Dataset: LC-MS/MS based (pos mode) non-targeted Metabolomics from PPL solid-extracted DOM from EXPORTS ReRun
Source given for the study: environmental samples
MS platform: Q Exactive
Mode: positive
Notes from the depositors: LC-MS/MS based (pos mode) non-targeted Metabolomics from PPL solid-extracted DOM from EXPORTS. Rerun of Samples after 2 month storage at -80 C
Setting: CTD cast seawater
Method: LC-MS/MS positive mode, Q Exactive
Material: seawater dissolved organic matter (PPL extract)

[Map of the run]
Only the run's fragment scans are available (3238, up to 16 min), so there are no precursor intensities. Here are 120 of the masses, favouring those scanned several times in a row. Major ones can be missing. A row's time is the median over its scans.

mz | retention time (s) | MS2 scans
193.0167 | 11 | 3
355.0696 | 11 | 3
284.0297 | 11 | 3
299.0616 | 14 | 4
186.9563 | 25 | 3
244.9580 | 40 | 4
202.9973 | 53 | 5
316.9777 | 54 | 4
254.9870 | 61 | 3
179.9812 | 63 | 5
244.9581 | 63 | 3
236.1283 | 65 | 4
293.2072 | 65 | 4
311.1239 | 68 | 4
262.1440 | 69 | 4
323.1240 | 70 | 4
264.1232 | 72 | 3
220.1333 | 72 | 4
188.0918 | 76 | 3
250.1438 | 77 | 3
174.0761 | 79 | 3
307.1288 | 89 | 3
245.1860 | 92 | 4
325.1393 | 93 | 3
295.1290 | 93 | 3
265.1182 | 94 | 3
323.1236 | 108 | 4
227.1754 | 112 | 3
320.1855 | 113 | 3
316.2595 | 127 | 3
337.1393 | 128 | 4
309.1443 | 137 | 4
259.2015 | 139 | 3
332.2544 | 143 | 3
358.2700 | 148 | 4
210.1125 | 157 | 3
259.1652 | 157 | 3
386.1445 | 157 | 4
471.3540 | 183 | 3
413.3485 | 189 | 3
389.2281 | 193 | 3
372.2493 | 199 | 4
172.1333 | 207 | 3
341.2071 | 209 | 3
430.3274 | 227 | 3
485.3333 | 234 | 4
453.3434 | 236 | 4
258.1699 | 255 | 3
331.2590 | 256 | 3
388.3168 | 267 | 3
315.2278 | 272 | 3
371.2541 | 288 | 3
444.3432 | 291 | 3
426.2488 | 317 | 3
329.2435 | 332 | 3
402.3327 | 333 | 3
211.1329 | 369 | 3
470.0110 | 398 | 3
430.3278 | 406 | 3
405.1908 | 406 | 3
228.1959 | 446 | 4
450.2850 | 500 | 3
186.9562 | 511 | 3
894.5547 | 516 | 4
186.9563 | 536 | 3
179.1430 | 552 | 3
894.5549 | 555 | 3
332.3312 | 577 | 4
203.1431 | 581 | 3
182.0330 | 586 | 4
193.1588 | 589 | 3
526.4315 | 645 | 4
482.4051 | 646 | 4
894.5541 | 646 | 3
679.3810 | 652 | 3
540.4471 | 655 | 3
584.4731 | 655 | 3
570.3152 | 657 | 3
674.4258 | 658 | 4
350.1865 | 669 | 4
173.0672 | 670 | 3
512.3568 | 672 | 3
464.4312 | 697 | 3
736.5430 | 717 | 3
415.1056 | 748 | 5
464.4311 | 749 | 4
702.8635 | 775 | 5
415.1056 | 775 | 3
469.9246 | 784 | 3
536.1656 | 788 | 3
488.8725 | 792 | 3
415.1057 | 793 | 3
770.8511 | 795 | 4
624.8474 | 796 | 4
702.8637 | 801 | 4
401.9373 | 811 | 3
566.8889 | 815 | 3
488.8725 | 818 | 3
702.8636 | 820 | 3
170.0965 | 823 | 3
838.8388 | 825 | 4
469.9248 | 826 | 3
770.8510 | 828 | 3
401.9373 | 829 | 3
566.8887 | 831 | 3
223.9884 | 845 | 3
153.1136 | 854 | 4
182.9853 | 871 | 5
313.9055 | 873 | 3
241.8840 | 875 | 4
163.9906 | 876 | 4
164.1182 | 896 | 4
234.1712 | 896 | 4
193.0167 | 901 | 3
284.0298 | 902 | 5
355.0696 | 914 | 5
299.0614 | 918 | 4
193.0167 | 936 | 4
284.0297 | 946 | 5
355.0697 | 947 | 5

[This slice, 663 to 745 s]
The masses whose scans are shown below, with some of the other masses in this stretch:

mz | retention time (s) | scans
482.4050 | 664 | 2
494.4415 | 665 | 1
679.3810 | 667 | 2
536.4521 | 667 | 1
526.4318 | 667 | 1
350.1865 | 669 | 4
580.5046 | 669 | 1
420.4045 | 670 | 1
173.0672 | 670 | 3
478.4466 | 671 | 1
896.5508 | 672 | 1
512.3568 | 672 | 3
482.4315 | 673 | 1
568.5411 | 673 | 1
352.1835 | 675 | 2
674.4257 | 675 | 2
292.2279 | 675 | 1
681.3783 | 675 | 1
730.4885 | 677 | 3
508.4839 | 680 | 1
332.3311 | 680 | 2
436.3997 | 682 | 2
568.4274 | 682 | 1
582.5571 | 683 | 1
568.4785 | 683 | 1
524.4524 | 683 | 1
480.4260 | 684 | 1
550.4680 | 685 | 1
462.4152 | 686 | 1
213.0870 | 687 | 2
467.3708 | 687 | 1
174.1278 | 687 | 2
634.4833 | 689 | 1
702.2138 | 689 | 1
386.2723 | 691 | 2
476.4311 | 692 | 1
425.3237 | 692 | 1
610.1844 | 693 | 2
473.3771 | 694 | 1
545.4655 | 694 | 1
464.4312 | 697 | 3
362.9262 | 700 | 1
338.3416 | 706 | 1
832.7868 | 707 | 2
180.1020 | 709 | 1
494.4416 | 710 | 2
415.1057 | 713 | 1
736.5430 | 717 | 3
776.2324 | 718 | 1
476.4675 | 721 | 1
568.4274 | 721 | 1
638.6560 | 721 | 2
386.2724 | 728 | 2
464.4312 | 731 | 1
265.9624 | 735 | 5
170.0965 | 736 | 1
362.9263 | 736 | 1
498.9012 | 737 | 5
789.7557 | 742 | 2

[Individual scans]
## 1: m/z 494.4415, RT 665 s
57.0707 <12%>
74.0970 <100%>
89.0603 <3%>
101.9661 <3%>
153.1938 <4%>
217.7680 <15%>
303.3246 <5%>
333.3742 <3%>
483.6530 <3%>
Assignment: Best ion formula, uncertain: C27H60NO6+. The call may need more than this one scan. (p = 0.58).
Peak assignments: 57.0707 C4H9+

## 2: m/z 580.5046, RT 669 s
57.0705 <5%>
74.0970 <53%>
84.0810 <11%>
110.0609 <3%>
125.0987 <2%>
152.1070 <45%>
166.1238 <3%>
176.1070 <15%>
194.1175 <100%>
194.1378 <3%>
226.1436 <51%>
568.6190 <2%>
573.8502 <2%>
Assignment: Low-mass fragments fit 152.1070 C9H14NO+, 84.0810 C5H10N+, 74.0970 C4H12N+, 57.0705 C4H9+.

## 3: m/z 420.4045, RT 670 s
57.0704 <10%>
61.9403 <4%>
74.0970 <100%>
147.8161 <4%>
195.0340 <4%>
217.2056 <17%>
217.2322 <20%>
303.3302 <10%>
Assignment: Low-mass fragments fit 74.0970 C4H12N+, 57.0704 C4H9+.

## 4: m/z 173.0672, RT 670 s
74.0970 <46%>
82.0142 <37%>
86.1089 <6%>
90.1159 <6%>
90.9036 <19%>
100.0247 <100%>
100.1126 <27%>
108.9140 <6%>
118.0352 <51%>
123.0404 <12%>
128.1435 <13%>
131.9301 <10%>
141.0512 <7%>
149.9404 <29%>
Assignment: No confident match or formula.

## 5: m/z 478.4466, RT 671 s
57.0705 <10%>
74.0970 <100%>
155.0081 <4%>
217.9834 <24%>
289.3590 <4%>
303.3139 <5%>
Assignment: Low-mass fragments fit 74.0970 C4H12N+, 57.0705 C4H9+.

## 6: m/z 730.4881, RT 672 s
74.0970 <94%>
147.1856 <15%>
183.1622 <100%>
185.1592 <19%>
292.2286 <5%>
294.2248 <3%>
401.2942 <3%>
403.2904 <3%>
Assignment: Tentative formulas, best first: C42H68NO9+, score 0.37. Low-mass fragments fit 74.0970 C4H12N+.

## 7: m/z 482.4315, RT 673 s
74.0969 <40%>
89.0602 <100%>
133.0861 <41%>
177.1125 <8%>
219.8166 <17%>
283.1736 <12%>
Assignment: Low-mass fragments fit 133.0861 C6H13O3+, 89.0602 C4H9O2+, 74.0969 C4H12N+. Commonly read as 133.0861 (polyethylene glycol unit), 89.0602 (polyethylene glycol unit), though other structures fit.

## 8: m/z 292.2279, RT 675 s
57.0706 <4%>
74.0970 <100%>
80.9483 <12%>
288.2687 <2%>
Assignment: Best ion formula, uncertain: C18H30NO2+. (p = 0.72).
Peak assignments: 57.0706 C4H9+; 74.0970 C4H12N+

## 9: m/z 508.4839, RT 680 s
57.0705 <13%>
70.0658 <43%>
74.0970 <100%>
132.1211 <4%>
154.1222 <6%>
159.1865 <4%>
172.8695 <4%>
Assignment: Tentative formulas, best first: C31H62N3O2+, score 0.50. The first would be C31H61N3O2 as [M+H]+. If C31H62N3O2+: assigned product ions: 159.1865 C9H23N2+, 154.1222 C9H16NO+, 74.0970 C4H12N+, 70.0658 C4H8N+, 57.0705 C4H9+.

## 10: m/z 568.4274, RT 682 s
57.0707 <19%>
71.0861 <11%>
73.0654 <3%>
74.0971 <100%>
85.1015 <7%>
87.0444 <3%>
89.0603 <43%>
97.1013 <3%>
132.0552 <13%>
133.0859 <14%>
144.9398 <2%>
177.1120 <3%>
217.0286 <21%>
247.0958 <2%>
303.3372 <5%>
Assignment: Low-mass fragments fit 133.0859 C6H13O3+, 89.0603 C4H9O2+, 85.1015 C6H13+, 74.0971 C4H12N+, 71.0861 C5H11+. Commonly read as 89.0603 (polyethylene glycol unit), though other structures fit.

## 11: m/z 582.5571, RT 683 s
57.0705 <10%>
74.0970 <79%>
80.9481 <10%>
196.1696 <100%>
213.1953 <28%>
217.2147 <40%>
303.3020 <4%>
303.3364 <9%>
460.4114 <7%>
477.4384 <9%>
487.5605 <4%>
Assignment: Low-mass fragments fit 74.0970 C4H12N+, 57.0705 C4H9+.

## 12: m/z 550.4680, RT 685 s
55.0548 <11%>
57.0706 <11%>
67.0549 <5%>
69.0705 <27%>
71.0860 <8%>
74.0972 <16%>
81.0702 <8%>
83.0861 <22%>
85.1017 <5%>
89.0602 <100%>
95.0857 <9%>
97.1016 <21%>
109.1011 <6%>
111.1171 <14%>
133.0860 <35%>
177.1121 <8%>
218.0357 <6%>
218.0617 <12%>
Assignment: Tentatively CCCCCCCCC=CCCCCCCCCOCCOCCOCCOCCOCCOCCO or a related isomer (C30H60O7, [M+NH4]+). (p = 0.63). Likely class: Organooxygen compounds.
Peak assignments: 55.0548 C4H7+; 57.0706 C4H9+; 67.0549 C5H7+; 69.0705 C5H9+; 71.0860 C5H11+; 81.0702 C6H9+; 83.0861 C6H11+; 85.1017 C6H13+; 95.0857 C7H11+; 97.1016 C7H13+; 109.1011 C8H13+; 111.1171 C8H15+

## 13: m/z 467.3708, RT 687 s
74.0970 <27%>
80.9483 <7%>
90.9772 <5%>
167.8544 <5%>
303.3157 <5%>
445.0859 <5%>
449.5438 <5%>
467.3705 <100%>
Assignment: Composition C26H52NaO5+; not identified further. This ion alone may not settle the call.

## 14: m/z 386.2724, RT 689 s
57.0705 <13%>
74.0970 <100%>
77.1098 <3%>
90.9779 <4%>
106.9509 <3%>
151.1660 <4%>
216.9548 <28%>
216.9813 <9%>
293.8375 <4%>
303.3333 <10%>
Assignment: Tentative formulas, best first: C21H40NO3S+, score 0.56. The first would be C21H39NO3S as [M+H]+. If C21H40NO3S+: peaks explained: 74.0970 C4H12N+, 57.0705 C4H9+.

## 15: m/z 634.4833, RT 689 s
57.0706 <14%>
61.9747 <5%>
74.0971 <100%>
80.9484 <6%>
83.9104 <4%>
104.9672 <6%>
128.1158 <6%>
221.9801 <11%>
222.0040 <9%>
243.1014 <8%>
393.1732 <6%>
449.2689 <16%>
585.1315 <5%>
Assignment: Tentative formulas, best first: C41H64NO4+, score 0.18. Low-mass fragments fit 74.0971 C4H12N+.

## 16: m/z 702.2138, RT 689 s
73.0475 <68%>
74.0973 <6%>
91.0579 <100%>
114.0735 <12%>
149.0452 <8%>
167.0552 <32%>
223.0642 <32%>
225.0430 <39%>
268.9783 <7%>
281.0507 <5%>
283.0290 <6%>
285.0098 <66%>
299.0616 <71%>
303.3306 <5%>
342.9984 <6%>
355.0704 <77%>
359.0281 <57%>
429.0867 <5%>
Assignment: Reads as siloxane background ion. (p = 0.95)

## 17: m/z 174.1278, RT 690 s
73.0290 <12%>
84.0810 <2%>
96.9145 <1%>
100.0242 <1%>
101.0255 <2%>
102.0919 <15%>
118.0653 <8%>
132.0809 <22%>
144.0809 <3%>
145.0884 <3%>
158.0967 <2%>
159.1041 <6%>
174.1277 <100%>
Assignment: [M+H]+ of C12H15N, probably 2,2,4-Trimethyl-1,2-dihydroquinoline, CC1=CC(C)(C)Nc2ccccc21. (p = 0.76). Likely class: Quinolines and derivatives.
Chance of each structure for C12H15N [M+H]+: 2,2,4-Trimethyl-1,2-dihydroquinoline, CC1=CC(C)(C)Nc2ccccc21: 76%; none of these: 24%
Peak assignments: 84.0810 C5H10N+; 118.0653 C8H8N+; 132.0809 C9H10N+; 144.0809 C10H10N+; 145.0884 C10H11N+•; 158.0967 C11H12N+; 159.1041 C11H13N+•; 174.1277 C12H16N+ (precursor)

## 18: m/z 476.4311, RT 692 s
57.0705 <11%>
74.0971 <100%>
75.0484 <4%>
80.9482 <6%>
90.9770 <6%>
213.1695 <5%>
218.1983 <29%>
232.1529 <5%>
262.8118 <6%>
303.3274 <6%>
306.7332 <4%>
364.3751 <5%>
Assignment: Best ion formula, uncertain: C27H58NO5+. This scan alone may not settle the call. (p = 0.70).
Peak assignments: 57.0705 C4H9+

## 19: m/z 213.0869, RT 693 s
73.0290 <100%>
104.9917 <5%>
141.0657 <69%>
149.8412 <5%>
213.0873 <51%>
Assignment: C9H13N2O4+; most likely C9H12N2O4 as [M+H]+. No structure assigned. (p = 0.71).
Peak assignments: 73.0290 C3H5O2+; 141.0657 C6H9N2O2+; 213.0873 C9H13N2O4+ (precursor)

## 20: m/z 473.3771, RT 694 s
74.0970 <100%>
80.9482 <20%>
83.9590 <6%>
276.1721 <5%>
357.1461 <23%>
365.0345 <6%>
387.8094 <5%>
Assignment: Tentative formulas, best first: C26H53N2O3S+, score 0.11. Low-mass fragments fit 74.0970 C4H12N+.

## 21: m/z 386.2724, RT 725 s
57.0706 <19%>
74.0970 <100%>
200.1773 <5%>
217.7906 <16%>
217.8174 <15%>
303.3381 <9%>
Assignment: Tentative formulas, best first: C21H40NO3S+, score 0.40. Low-mass fragments fit 74.0970 C4H12N+.

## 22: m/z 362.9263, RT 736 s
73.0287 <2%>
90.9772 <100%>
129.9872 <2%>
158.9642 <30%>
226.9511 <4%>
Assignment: Reads as salt cluster ion. (p = 0.94)

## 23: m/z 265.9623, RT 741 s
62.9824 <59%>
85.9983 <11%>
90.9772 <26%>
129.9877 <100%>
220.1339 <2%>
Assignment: Reads as inorganic or metal-containing ion. (p = 0.80)

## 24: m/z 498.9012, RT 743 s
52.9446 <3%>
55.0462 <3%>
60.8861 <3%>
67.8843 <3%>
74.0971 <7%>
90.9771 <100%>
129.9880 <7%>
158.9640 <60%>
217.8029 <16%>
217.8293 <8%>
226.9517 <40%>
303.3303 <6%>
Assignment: Reads as salt cluster ion. (p = 0.96)

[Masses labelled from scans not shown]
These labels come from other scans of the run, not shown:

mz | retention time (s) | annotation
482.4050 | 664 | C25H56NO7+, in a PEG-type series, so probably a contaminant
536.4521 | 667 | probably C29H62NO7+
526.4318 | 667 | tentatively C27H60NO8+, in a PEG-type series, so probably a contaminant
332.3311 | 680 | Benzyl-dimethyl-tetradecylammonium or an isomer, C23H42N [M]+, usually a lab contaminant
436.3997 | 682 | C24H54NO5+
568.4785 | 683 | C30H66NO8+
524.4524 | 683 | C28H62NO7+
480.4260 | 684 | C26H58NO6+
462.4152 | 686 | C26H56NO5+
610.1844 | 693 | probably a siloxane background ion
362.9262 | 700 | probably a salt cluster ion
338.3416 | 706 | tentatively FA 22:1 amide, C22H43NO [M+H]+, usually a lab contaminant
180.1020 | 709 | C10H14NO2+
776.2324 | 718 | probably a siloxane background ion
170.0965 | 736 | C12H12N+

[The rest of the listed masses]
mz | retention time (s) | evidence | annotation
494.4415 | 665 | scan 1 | tentatively C27H60NO6+
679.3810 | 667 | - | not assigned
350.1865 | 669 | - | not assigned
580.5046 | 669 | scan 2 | not assigned
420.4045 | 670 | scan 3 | not assigned
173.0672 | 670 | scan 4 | not assigned
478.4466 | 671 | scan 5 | not assigned
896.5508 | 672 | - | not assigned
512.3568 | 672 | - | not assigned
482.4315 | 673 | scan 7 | not assigned
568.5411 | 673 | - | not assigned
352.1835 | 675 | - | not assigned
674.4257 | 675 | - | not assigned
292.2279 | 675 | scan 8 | tentatively C18H30NO2+
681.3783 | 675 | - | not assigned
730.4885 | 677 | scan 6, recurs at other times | not assigned (perhaps background, or a peak's tail)
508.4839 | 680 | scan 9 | not assigned
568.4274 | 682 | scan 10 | not assigned
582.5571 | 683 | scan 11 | not assigned
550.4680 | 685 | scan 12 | tentatively CCCCCCCCC=CCCCCCCCCOCCOCCOCCOCCOCCOCCO or an isomer, C30H60O7 [M+NH4]+, usually a lab contaminant
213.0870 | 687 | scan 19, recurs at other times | probably C9H12N2O4 [M+H]+ (perhaps background, or a peak's tail)
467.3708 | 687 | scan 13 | probably C26H52NaO5+
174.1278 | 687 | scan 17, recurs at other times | likely 2,2,4-Trimethyl-1,2-dihydroquinoline, C12H15N [M+H]+, usually a lab contaminant (perhaps background, or a peak's tail)
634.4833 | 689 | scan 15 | not assigned
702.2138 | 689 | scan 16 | probably a siloxane background ion
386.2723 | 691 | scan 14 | not assigned
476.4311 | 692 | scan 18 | tentatively C27H58NO5+
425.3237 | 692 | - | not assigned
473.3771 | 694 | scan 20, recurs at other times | not assigned (perhaps background, or a peak's tail)
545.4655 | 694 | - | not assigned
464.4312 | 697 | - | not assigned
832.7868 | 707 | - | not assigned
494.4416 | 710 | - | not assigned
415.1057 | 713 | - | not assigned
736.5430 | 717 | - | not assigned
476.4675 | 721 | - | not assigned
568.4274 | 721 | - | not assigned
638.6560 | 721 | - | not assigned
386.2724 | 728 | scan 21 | not assigned
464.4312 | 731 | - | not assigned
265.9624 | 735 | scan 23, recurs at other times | probably an inorganic or metal-containing ion (perhaps background, or a peak's tail)
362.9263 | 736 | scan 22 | probably a salt cluster ion
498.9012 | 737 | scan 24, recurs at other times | probably a salt cluster ion (perhaps background, or a peak's tail)
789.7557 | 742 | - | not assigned